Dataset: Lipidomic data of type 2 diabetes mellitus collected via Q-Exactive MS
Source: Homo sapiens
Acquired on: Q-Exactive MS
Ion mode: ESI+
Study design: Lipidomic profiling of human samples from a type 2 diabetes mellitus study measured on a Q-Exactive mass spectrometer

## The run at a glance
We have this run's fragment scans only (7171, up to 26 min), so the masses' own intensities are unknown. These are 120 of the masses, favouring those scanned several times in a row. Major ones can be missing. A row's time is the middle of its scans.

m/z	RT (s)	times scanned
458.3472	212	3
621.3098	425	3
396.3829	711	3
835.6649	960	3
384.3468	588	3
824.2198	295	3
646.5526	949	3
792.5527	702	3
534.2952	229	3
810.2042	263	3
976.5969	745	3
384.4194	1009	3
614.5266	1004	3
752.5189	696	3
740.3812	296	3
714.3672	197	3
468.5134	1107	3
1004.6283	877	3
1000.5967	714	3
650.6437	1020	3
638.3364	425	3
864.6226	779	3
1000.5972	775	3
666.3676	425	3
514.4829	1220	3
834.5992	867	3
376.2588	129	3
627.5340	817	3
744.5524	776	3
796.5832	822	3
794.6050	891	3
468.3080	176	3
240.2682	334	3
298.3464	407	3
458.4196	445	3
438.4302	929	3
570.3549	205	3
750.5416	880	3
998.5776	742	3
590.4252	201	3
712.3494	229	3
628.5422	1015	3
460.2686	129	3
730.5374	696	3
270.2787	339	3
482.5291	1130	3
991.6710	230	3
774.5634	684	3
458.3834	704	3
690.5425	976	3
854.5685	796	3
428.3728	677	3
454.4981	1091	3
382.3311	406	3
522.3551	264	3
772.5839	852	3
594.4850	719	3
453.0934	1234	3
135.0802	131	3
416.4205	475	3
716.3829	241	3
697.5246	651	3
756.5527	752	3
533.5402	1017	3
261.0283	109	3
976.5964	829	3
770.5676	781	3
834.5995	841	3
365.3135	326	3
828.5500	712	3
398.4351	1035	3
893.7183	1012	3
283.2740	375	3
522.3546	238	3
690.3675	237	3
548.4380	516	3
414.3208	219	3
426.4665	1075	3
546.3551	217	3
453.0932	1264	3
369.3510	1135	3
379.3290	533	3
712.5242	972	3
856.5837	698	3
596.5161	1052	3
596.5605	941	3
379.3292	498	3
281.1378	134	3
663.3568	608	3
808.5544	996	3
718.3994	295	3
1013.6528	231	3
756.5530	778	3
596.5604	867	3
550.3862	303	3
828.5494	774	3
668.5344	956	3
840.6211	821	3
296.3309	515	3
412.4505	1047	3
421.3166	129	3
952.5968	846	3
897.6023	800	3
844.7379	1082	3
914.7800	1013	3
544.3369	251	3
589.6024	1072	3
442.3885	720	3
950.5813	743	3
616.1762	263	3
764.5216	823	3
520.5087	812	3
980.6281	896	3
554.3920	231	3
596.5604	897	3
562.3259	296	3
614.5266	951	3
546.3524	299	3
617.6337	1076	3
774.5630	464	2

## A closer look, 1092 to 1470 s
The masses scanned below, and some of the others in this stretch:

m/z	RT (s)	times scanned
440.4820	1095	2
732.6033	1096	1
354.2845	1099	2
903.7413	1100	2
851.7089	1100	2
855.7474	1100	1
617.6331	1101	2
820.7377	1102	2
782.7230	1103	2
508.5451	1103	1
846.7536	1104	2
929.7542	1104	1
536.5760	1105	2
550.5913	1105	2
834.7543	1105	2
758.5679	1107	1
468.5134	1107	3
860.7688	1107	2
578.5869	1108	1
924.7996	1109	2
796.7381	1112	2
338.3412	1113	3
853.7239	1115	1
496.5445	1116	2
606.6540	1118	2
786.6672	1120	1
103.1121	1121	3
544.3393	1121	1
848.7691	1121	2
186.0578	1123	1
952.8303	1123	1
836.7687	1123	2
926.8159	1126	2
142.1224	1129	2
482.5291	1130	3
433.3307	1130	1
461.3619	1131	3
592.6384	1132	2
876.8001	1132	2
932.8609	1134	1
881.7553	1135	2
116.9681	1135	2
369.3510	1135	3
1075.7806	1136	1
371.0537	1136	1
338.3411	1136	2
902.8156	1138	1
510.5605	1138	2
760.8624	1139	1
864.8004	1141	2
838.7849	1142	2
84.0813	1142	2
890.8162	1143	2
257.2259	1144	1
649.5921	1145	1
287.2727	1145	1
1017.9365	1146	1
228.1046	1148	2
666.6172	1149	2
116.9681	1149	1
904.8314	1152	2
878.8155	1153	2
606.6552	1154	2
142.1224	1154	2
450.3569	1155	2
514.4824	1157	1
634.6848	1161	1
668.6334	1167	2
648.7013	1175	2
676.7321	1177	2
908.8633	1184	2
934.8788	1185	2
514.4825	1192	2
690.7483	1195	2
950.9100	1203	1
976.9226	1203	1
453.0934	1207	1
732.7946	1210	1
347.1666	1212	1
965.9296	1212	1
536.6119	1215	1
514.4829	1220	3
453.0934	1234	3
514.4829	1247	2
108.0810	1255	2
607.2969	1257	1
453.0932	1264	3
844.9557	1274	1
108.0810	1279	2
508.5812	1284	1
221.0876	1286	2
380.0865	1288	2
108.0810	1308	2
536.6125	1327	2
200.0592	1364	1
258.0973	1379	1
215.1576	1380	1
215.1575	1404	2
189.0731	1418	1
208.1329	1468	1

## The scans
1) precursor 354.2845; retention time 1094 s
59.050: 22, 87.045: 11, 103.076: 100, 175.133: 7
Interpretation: C17H40NO6+; most likely C17H36O6 as [M+NH4]+. No structure assigned. Estimated probability 0.95.
Ranked candidates for C17H36O6 [M+NH4]+: CCCCOCCOCCOCOCCOCCOCCCC: 42% | none of these: 58%
Peak assignments: 59.050 = C3H7O+ | 87.045 = C4H7O2+ | 103.076 = C5H11O2+ | 175.133 = C9H19O3+

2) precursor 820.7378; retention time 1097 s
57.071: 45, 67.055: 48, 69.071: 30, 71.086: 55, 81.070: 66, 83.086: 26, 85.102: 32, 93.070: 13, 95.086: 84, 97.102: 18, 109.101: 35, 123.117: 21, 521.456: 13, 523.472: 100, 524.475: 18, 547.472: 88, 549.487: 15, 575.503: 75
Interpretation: Lipid: TG 48:2 (C51H94O6, [M+NH4]+).
Peak assignments: 57.071 = C4H9+ | 67.055 = C5H7+ | 69.071 = C5H9+ | 71.086 = C5H11+ | 81.070 = C6H9+ | 83.086 = C6H11+ | 85.102 = C6H13+ | 93.070 = C7H9+ | 95.086 = C7H11+ | 97.102 = C7H13+ | 109.101 = C8H13+ | 123.117 = C9H15+ | 521.456 = C33H61O4+ | 523.472 = C33H63O4+ | 547.472 = C35H63O4+ | 549.487 = C35H65O4+ | 575.503 = C37H67O4+

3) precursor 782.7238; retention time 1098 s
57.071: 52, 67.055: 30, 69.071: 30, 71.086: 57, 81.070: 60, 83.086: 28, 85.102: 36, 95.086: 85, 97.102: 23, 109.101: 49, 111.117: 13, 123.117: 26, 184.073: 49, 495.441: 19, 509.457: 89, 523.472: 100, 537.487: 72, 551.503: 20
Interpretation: triacylglycerol; TG 45:0; C48H92O6; [M+NH4]+. Sum composition; the individual chains are not resolved.
Peak assignments: 57.071 = C4H9+ | 67.055 = C5H7+ | 69.071 = C5H9+ | 71.086 = C5H11+ | 81.070 = C6H9+ | 83.086 = C6H11+ | 85.102 = C6H13+ | 95.086 = C7H11+ | 97.102 = C7H13+ | 109.101 = C8H13+ | 111.117 = C8H15+ | 123.117 = C9H15+ | 495.441 = C31H59O4+ | 509.457 = C32H61O4+ | 523.472 = C33H63O4+ | 551.503 = C35H67O4+

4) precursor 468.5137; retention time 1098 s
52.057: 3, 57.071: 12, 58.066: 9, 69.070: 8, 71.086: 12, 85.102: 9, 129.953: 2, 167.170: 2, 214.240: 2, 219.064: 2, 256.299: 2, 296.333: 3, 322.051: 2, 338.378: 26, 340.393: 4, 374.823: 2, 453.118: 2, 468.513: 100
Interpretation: The ion is C31H66NO+. Estimated probability 0.98.
Peak assignments: 57.071 = C4H9+ | 58.066 = C3H8N+ | 69.070 = C5H9+ | 71.086 = C5H11+ | 85.102 = C6H13+ | 296.333 = C20H42N+ | 338.378 = C23H48N+ | 468.513 = C31H66NO+ precursor

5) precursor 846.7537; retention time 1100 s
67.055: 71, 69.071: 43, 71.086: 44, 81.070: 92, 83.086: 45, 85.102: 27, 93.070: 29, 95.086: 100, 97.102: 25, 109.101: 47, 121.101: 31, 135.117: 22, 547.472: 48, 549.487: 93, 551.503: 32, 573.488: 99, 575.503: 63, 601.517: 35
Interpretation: Lipid: TG 50:3 (C53H96O6, [M+NH4]+). Sum composition; the individual chains are not resolved.
Peak assignments: 67.055 = C5H7+ | 69.071 = C5H9+ | 71.086 = C5H11+ | 81.070 = C6H9+ | 83.086 = C6H11+ | 85.102 = C6H13+ | 93.070 = C7H9+ | 95.086 = C7H11+ | 97.102 = C7H13+ | 109.101 = C8H13+ | 121.101 = C9H13+ | 135.117 = C10H15+ | 547.472 = C35H63O4+ | 551.503 = C35H67O4+ | 573.488 = C37H65O4+ | 575.503 = C37H67O4+

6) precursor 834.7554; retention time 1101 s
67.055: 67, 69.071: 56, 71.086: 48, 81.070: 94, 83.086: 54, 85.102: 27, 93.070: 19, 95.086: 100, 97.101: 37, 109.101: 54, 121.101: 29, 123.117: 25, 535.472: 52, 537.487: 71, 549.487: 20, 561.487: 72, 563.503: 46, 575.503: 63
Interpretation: Level 3: TG 49:2 | C52H96O6 | [M+NH4]+. Only the total of carbons and double bonds is known.
Peak assignments: 67.055 = C5H7+ | 69.071 = C5H9+ | 71.086 = C5H11+ | 81.070 = C6H9+ | 83.086 = C6H11+ | 85.102 = C6H13+ | 93.070 = C7H9+ | 95.086 = C7H11+ | 97.101 = C7H13+ | 109.101 = C8H13+ | 121.101 = C9H13+ | 123.117 = C9H15+ | 535.472 = C34H63O4+

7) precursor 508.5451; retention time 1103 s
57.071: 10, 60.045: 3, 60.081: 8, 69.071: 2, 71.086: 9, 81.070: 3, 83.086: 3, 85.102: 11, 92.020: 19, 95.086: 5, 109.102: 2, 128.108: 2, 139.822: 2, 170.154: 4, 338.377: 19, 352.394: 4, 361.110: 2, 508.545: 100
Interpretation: Fragments with one fitting formula: 95.086 C7H11+, 85.102 C6H13+, 83.086 C6H11+, 81.070 C6H9+, 71.086 C5H11+, 60.045 C2H6NO+.

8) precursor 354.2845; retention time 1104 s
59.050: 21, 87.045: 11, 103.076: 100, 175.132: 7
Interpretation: C17H40NO6+; most likely C17H36O6 as [M+NH4]+. No structure assigned. Estimated probability 0.95.
Ranked candidates for C17H36O6 [M+NH4]+: CCCCOCCOCCOCOCCOCCOCCCC: 42% | none of these: 58%
Peak assignments: 59.050 = C3H7O+ | 87.045 = C4H7O2+ | 103.076 = C5H11O2+ | 175.132 = C9H19O3+

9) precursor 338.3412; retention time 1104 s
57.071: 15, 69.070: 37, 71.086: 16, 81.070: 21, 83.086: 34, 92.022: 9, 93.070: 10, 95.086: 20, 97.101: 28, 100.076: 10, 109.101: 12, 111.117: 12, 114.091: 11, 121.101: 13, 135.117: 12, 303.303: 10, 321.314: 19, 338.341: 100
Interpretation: C22H43NO, seen as [M+H]+: FA 22:1 amide.
Peak assignments: 57.071 = C4H9+ | 69.070 = C5H9+ | 71.086 = C5H11+ | 81.070 = C6H9+ | 83.086 = C6H11+ | 93.070 = C7H9+ | 95.086 = C7H11+ | 97.101 = C7H13+ | 100.076 = C5H10NO+ | 109.101 = C8H13+ | 111.117 = C8H15+ | 114.091 = C6H12NO+ | 121.101 = C9H13+ | 135.117 = C10H15+ | 338.341 = C22H44NO+ precursor

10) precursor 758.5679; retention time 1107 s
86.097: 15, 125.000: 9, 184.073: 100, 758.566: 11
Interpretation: Level 3: PC 34:2 | C42H80NO8P | [M+H]+.
Peak assignments: 86.097 = C5H12N+ | 125.000 = C2H6O4P+ | 184.073 = C5H15NO4P+ | 758.566 = C42H81NO8P+ precursor

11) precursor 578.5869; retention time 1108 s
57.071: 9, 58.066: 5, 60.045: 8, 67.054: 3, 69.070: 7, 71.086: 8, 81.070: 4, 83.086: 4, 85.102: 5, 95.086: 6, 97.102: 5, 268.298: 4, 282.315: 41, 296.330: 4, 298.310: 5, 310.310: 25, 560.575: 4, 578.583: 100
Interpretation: Fragments with one fitting formula: 97.102 C7H13+, 95.086 C7H11+, 85.102 C6H13+, 83.086 C6H11+, 81.070 C6H9+, 71.086 C5H11+, 69.070 C5H9+, 67.054 C5H7+, 60.045 C2H6NO+.

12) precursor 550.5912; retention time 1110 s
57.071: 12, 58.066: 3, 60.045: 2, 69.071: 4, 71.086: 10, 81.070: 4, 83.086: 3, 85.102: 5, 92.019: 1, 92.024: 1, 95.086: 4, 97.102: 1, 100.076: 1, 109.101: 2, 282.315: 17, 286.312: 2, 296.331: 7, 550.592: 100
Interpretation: The ion is C37H76NO+. Estimated probability 0.92.
Peak assignments: 57.071 = C4H9+ | 58.066 = C3H8N+ | 60.045 = C2H6NO+ | 69.071 = C5H9+ | 71.086 = C5H11+ | 81.070 = C6H9+ | 83.086 = C6H11+ | 85.102 = C6H13+ | 95.086 = C7H11+ | 97.102 = C7H13+ | 100.076 = C5H10NO+ | 109.101 = C8H13+ | 282.315 = C19H40N+ | 286.312 = C18H40NO+ | 296.331 = C20H42N+ | 550.592 = C37H76NO+ precursor

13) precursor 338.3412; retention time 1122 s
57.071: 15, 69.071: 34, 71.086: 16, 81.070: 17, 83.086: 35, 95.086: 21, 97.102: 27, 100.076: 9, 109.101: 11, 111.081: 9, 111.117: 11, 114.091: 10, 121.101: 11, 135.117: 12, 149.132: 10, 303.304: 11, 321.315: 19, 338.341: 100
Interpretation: C22H44NO+; most likely C22H43NO as [M+H]+. No structure assigned. Estimated probability 0.95.
Peak assignments: 57.071 = C4H9+ | 69.071 = C5H9+ | 71.086 = C5H11+ | 81.070 = C6H9+ | 83.086 = C6H11+ | 95.086 = C7H11+ | 97.102 = C7H13+ | 100.076 = C5H10NO+ | 109.101 = C8H13+ | 111.081 = C7H11O+ | 111.117 = C8H15+ | 114.091 = C6H12NO+ | 121.101 = C9H13+ | 135.117 = C10H15+ | 149.132 = C11H17+ | 338.341 = C22H44NO+ precursor

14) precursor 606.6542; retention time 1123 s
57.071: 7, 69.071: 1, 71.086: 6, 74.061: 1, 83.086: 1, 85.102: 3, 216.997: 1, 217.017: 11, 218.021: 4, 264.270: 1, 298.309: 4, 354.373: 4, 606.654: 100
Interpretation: Tentative composition C41H84NO+. A better scan would help confirm this.

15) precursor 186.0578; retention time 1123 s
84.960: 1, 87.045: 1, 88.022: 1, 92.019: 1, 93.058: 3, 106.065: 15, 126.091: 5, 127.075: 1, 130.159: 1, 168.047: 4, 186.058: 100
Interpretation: Tentative composition C8H12NO2S+. This spectrum alone may not be enough to confirm it. Estimated probability 0.83.
Peak assignments: 87.045 = C4H7O2+ (loss of C4H5NS) | 88.022 = C3H6NS+ (loss of C5H6O2) | 93.058 = C6H7N+• | 106.065 = C7H8N+ (loss of CH4O2S) | 126.091 = C7H12NO+ (loss of COS) | 127.075 = C7H11O2+ (loss of CHNS) | 168.047 = C8H10NOS+ (loss of H2O) | 186.058 = C8H12NO2S+ precursor

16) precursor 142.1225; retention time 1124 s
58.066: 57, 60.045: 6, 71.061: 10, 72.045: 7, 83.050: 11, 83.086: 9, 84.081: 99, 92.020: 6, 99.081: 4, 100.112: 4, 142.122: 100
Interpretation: C8H16NO+; most likely C8H15NO as [M+H]+. No structure assigned. Estimated probability 0.71.
Peak assignments: 58.066 = C3H8N+ (loss of C5H8O) | 60.045 = C2H6NO+ (loss of C6H10) | 72.045 = C3H6NO+ (loss of C5H10) | 83.050 = C5H7O+ (loss of C3H9N) | 83.086 = C6H11+ (loss of C2H5NO) | 84.081 = C5H10N+ (loss of C3H6O) | 99.081 = C6H11O+ (loss of C2H5N) | 100.112 = C6H14N+ (loss of C2H2O) | 142.122 = C8H16NO+ precursor

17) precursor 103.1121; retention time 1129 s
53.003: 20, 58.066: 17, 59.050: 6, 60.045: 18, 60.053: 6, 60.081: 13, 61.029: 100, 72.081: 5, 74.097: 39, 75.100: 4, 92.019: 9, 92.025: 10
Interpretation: Fragments with one fitting formula: 74.097 C4H12N+, 60.081 C3H10N+, 58.066 C3H8N+.

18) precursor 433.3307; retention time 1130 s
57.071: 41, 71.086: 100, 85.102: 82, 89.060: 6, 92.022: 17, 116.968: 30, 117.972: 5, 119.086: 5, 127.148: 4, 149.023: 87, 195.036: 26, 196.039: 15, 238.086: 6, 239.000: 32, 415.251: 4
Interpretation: Tentatively CCCCCCCCCCOC(=O)c1ccccc1C(=O)OCCC(C)CC(C)(C)C or a related isomer (C27H44O4, [M+H]+). Estimated probability 0.52.
Peak assignments: 57.071 = C4H9+ | 71.086 = C5H11+ | 85.102 = C6H13+ | 119.086 = C9H11+ | 127.148 = C9H19+ | 149.023 = C8H5O3+

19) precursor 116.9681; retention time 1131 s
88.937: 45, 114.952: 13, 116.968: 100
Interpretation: Likely inorganic or metal-containing ion. Estimated probability 0.80.

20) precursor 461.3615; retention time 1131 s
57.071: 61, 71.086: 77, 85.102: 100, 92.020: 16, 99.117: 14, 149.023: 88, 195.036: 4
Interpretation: Tentatively CC(C)CCCCCCCCOC(=O)c1ccccc1C(=O)OCCCCCCCC(C)C or a related isomer (C29H48O4, [M+H]+). Estimated probability 0.51.
Ranked candidates for C29H48O4 [M+H]+: CC(C)CCCCCCCCOC(=O)c1ccccc1C(=O)OCCCCCCCC(C)C: 16% | 1-O-decyl 2-O-undecyl benzene-1,2-dicarboxylate, CCCCCCCCCCCOC(=O)c1ccccc1C(=O)OCCCCCCCCCC: 8% | CC(C)CCCCCCCCCCOC(=O)c1ccccc1C(=O)OCCCCCC(C)C: 5% | 1-O-decyl 2-O-(9-methyldecyl) benzene-1,2-dicarboxylate, CCCCCCCCCCOC(=O)c1ccccc1C(=O)OCCCCCCCCC(C)C: 4% | 2-O-(8-methylnonyl) 1-O-undecyl benzene-1,2-dicarboxylate, CCCCCCCCCCCOC(=O)c1ccccc1C(=O)OCCCCCCCC(C)C: 3% | none of these: 64%
Peak assignments: 57.071 = C4H9+ | 71.086 = C5H11+ | 85.102 = C6H13+ | 99.117 = C7H15+ | 149.023 = C8H5O3+

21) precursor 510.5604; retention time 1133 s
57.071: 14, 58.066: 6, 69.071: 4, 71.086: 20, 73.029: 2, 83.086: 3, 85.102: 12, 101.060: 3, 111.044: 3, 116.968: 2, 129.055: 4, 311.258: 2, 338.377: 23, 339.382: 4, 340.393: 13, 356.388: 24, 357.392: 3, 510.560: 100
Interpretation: The ion is C34H72NO+.

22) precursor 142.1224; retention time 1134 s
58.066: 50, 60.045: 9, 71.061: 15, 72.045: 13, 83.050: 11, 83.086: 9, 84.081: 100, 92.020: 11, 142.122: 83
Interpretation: C8H16NO+; most likely C8H15NO as [M+H]+. No structure assigned. Estimated probability 0.71.
Peak assignments: 58.066 = C3H8N+ (loss of C5H8O) | 60.045 = C2H6NO+ (loss of C6H10) | 72.045 = C3H6NO+ (loss of C5H10) | 83.050 = C5H7O+ (loss of C3H9N) | 83.086 = C6H11+ (loss of C2H5NO) | 84.081 = C5H10N+ (loss of C3H6O) | 142.122 = C8H16NO+ precursor

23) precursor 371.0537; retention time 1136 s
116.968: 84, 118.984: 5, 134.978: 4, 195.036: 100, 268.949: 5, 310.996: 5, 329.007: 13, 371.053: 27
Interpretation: Likely metal adduct ion. Estimated probability 0.78.

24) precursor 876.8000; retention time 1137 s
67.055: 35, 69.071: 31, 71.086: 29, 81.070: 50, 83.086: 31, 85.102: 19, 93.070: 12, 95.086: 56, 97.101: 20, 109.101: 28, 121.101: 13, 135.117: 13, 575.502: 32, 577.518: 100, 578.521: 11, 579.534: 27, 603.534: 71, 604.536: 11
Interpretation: Level 3: TG 52:2 | C55H102O6 | [M+NH4]+. Sum composition; the individual chains are not resolved.
Peak assignments: 67.055 = C5H7+ | 69.071 = C5H9+ | 71.086 = C5H11+ | 81.070 = C6H9+ | 83.086 = C6H11+ | 85.102 = C6H13+ | 93.070 = C7H9+ | 95.086 = C7H11+ | 97.101 = C7H13+ | 109.101 = C8H13+ | 121.101 = C9H13+ | 135.117 = C10H15+

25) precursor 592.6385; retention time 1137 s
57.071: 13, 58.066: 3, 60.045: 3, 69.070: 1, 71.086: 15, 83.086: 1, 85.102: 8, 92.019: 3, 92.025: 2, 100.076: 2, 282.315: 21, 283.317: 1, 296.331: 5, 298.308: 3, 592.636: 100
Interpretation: Fragments with one fitting formula: 100.076 C5H10NO+, 92.025 C4H2N3+, 85.102 C6H13+, 71.086 C5H11+, 69.070 C5H9+, 60.045 C2H6NO+, 58.066 C3H8N+.

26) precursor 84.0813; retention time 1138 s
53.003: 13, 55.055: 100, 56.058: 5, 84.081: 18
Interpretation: Tentative composition C5H10N+. Estimated probability 0.85.
Peak assignments: 55.055 = C4H7+ (loss of CH3N) | 84.081 = C5H10N+ precursor

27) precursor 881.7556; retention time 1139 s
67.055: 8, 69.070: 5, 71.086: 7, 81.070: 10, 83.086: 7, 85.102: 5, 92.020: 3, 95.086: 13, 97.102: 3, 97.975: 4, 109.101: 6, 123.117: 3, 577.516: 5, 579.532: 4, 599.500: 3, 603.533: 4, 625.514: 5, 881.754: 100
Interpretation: Comes out with scan 24, and together they fit one molecule, C55H102O6, as [M+NH4]+ there and [M+Na]+ here. The ion is then C55H102NaO6+.
Peak assignments: 67.055 = C5H7+ | 69.070 = C5H9+ | 71.086 = C5H11+ | 81.070 = C6H9+ | 83.086 = C6H11+ | 85.102 = C6H13+ | 95.086 = C7H11+ | 97.102 = C7H13+ | 109.101 = C8H13+ | 123.117 = C9H15+ | 579.532 = C35H72NaO4+ | 599.500 = C37H68NaO4+ | 603.533 = C37H72NaO4+ | 881.754 = C55H102NaO6+ precursor

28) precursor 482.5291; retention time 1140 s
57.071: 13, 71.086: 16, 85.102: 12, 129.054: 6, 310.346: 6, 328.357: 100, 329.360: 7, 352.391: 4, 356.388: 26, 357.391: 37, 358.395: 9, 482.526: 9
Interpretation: The ion is C32H68NO+.

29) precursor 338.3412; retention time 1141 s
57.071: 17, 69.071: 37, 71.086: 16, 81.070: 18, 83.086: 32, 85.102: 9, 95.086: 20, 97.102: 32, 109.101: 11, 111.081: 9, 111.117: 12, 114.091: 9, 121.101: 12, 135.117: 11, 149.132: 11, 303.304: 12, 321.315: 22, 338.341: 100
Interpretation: C22H44NO+; most likely C22H43NO as [M+H]+. No structure assigned. Estimated probability 0.95. Class: Fatty Acyls.
Peak assignments: 57.071 = C4H9+ | 69.071 = C5H9+ | 71.086 = C5H11+ | 81.070 = C6H9+ | 83.086 = C6H11+ | 85.102 = C6H13+ | 95.086 = C7H11+ | 97.102 = C7H13+ | 109.101 = C8H13+ | 111.081 = C7H11O+ | 111.117 = C8H15+ | 114.091 = C6H12NO+ | 121.101 = C9H13+ | 135.117 = C10H15+ | 149.132 = C11H17+ | 321.315 = C22H41O+ (loss of NH3) | 338.341 = C22H44NO+ precursor

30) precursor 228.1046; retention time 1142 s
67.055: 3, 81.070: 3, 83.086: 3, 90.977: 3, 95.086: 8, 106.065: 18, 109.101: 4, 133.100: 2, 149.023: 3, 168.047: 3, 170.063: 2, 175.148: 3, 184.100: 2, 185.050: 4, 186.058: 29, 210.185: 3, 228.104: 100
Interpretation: Tentative composition C11H18NO2S+. This spectrum alone may not be enough to confirm it. Estimated probability 0.72.
Peak assignments: 67.055 = C5H7+ | 81.070 = C6H9+ | 83.086 = C6H11+ | 95.086 = C7H11+ | 106.065 = C7H8N+ | 109.101 = C8H13+ | 133.100 = C10H13+ (loss of CH5NO2S) | 168.047 = C8H10NOS+ (loss of C3H8O) | 170.063 = C8H12NOS+ (loss of C3H6O) | 185.050 = C8H11NO2S+• | 186.058 = C8H12NO2S+ (loss of C3H6) | 228.104 = C11H18NO2S+ precursor

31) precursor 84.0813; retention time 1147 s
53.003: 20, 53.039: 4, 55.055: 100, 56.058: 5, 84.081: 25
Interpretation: Tentative composition C5H10N+. Estimated probability 0.85.
Peak assignments: 53.039 = C4H5+ (loss of CH5N) | 55.055 = C4H7+ (loss of CH3N) | 84.081 = C5H10N+ precursor

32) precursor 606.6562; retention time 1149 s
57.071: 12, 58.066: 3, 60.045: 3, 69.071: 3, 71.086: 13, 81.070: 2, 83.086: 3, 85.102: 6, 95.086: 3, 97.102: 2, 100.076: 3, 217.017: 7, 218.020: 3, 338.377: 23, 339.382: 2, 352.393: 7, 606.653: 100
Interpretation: Fragments with one fitting formula: 100.076 C5H10NO+, 97.102 C7H13+, 95.086 C7H11+, 85.102 C6H13+, 83.086 C6H11+, 81.070 C6H9+, 71.086 C5H11+.

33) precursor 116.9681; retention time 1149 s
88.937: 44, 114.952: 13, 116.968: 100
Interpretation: Likely inorganic or metal-containing ion. Estimated probability 0.80.

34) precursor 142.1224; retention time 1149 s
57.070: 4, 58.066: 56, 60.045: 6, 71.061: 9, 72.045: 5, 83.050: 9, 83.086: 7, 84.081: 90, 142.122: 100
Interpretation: C8H16NO+; most likely C8H15NO as [M+H]+. No structure assigned. Estimated probability 0.71.
Peak assignments: 57.070 = C4H9+ (loss of C4H7NO) | 58.066 = C3H8N+ (loss of C5H8O) | 60.045 = C2H6NO+ (loss of C6H10) | 72.045 = C3H6NO+ (loss of C5H10) | 83.050 = C5H7O+ (loss of C3H9N) | 83.086 = C6H11+ (loss of C2H5NO) | 84.081 = C5H10N+ (loss of C3H6O) | 142.122 = C8H16NO+ precursor

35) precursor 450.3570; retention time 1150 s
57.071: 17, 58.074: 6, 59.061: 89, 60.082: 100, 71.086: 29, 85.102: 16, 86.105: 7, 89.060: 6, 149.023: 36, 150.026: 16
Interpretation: Tentative composition C27H48NO4+. Another ion of the same compound would help confirm this. Estimated probability 0.89.
Peak assignments: 57.071 = C4H9+ | 71.086 = C5H11+ | 85.102 = C6H13+ | 149.023 = C8H5O3+

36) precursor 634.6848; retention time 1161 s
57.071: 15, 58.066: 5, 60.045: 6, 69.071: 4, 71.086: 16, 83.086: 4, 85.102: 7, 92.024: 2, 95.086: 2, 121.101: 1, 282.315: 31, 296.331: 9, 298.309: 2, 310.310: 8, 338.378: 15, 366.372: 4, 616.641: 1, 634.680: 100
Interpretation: Fragments with one fitting formula: 95.086 C7H11+, 85.102 C6H13+, 83.086 C6H11+, 71.086 C5H11+, 69.071 C5H9+, 60.045 C2H6NO+.

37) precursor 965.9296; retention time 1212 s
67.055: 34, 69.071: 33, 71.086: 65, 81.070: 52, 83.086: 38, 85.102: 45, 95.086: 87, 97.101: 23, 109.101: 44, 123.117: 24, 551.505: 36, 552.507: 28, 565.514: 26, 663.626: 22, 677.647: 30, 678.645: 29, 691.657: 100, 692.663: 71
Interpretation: The ion is C61H122NO6+. What was isolated is the M+1 isotope of that ion. Estimated probability 0.95.

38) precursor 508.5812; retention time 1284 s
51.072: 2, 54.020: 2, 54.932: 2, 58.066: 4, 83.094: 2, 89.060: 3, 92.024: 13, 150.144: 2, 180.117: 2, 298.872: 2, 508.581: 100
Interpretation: Tentative composition C35H74N+. A better scan would help confirm this.

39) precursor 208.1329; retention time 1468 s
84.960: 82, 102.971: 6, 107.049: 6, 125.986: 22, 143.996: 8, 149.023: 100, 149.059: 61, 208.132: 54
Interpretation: Tentative composition C12H18NO2+. Some main peaks are unassigned, so the spectrum may be mixed.

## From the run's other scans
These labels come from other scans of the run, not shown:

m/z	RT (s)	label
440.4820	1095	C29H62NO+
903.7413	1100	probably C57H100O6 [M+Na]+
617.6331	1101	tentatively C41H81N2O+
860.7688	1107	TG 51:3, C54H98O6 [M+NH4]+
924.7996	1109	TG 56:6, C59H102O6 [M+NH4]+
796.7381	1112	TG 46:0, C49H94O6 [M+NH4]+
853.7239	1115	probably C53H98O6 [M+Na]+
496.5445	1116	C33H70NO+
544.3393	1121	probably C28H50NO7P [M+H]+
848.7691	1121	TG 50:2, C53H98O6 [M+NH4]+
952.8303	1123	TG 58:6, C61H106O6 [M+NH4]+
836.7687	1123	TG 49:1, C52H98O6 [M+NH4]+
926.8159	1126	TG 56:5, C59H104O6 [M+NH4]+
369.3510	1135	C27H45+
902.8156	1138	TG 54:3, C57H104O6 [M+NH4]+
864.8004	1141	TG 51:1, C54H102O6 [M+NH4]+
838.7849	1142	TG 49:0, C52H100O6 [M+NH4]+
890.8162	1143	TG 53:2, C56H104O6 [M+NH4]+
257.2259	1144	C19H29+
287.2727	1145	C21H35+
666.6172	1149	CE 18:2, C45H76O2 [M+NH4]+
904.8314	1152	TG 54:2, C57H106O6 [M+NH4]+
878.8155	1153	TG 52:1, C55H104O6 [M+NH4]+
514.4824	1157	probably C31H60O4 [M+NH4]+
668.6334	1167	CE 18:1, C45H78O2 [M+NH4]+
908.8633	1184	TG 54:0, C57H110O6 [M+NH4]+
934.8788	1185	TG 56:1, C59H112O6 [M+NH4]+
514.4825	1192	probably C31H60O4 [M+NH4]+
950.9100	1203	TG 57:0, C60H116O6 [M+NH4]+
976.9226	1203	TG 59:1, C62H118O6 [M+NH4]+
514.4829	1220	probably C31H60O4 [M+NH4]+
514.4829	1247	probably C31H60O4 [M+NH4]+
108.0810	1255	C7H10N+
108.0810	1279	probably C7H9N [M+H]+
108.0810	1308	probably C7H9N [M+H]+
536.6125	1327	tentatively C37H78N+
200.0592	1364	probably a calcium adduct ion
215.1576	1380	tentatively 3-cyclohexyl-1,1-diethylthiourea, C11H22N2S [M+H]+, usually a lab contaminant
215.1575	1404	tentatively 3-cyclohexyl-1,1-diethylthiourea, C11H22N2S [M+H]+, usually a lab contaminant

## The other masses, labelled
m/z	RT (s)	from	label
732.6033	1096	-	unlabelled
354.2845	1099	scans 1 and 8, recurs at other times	probably C17H36O6 [M+NH4]+ (perhaps background, or a peak's tail)
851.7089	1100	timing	probably [M+Na]+ of the molecule that gives 846.7536 (TG 50:3)
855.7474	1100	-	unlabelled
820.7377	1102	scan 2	TG 48:2, C51H94O6 [M+NH4]+
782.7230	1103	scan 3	TG 45:0, C48H92O6 [M+NH4]+
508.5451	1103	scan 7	unlabelled
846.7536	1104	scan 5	TG 50:3, C53H96O6 [M+NH4]+
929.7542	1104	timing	probably [M+Na]+ of the molecule that gives 924.7996 (TG 56:6)
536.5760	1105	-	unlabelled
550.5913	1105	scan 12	C37H76NO+
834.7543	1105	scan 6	TG 49:2, C52H96O6 [M+NH4]+
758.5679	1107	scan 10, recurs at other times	PC 34:2, C42H80NO8P [M+H]+ (perhaps background, or a peak's tail)
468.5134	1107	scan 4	C31H66NO+
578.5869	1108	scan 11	unlabelled
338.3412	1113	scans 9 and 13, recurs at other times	putatively FA 22:1 amide, C22H43NO [M+H]+, usually a lab contaminant (perhaps background, or a peak's tail)
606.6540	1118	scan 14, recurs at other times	tentatively C41H84NO+ (perhaps background, or a peak's tail)
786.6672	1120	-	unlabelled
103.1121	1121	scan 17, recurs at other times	unlabelled (perhaps background, or a peak's tail)
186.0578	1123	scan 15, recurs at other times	tentatively C8H12NO2S+ (perhaps background, or a peak's tail)
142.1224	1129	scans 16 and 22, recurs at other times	probably C8H15NO [M+H]+ (perhaps background, or a peak's tail)
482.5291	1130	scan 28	probably C32H68NO+
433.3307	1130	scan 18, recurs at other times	tentatively CCCCCCCCCCOC(=O)c1ccccc1C(=O)OCCC(C)CC(C)(C)C or an isomer, C27H44O4 [M+H]+, usually a lab contaminant (perhaps background, or a peak's tail)
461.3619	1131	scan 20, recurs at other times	tentatively CC(C)CCCCCCCCOC(=O)c1ccccc1C(=O)OCCCCCCCC(C)C or an isomer, C29H48O4 [M+H]+, usually a lab contaminant (perhaps background, or a peak's tail)
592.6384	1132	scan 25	unlabelled
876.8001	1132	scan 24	TG 52:2, C55H102O6 [M+NH4]+
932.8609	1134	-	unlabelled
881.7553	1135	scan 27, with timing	probably [M+Na]+ of the molecule that gives 876.8001 (TG 52:2)
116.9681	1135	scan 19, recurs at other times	probably an inorganic or metal-containing ion (perhaps background, or a peak's tail)
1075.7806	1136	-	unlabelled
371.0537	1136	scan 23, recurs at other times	probably a metal adduct ion (perhaps background, or a peak's tail)
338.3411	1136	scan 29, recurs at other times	probably C22H43NO [M+H]+ (perhaps background, or a peak's tail)
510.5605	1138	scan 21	probably C34H72NO+
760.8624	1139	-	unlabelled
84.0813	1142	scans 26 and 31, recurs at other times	tentatively C5H10N+ (perhaps background, or a peak's tail)
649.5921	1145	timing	probably [M+H]+ of the molecule that gives 666.6172 (CE 18:2)
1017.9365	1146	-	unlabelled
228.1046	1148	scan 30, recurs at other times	tentatively C11H18NO2S+ (perhaps background, or a peak's tail)
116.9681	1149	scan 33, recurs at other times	probably an inorganic or metal-containing ion (perhaps background, or a peak's tail)
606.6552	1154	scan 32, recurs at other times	unlabelled (perhaps background, or a peak's tail)
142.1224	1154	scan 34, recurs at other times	probably C8H15NO [M+H]+ (perhaps background, or a peak's tail)
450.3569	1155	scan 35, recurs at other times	tentatively C27H48NO4+ (perhaps background, or a peak's tail)
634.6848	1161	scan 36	unlabelled
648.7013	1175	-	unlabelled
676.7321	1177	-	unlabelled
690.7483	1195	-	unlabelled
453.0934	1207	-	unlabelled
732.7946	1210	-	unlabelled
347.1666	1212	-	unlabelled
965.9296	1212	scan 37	perhaps an isotope peak of C61H122NO6+
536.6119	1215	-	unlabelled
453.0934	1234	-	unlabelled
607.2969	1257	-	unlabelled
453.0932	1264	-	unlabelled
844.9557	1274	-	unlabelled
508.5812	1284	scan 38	tentatively C35H74N+
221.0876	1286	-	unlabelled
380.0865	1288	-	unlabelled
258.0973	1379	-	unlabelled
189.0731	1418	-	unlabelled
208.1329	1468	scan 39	tentatively C12H18NO2+ (the spectrum may be mixed)

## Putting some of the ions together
- At 1104 s, 2 masses probably come from one molecule, TG 50:3 (C53H96O6): 846.7536 [M+NH4]+ and 851.7089 [M+Na]+.
- At 1109 s, 2 masses probably come from one molecule, TG 56:6 (C59H102O6): 924.7996 [M+NH4]+ and 929.7542 [M+Na]+.
- At 1132 s, 2 masses probably come from one molecule, TG 52:2 (C55H102O6): 876.8001 [M+NH4]+ and 881.7553 [M+Na]+.
- At 1149 s, 2 masses probably come from one molecule, CE 18:2 (C45H76O2): 666.6172 [M+NH4]+ and 649.5921 [M+H]+.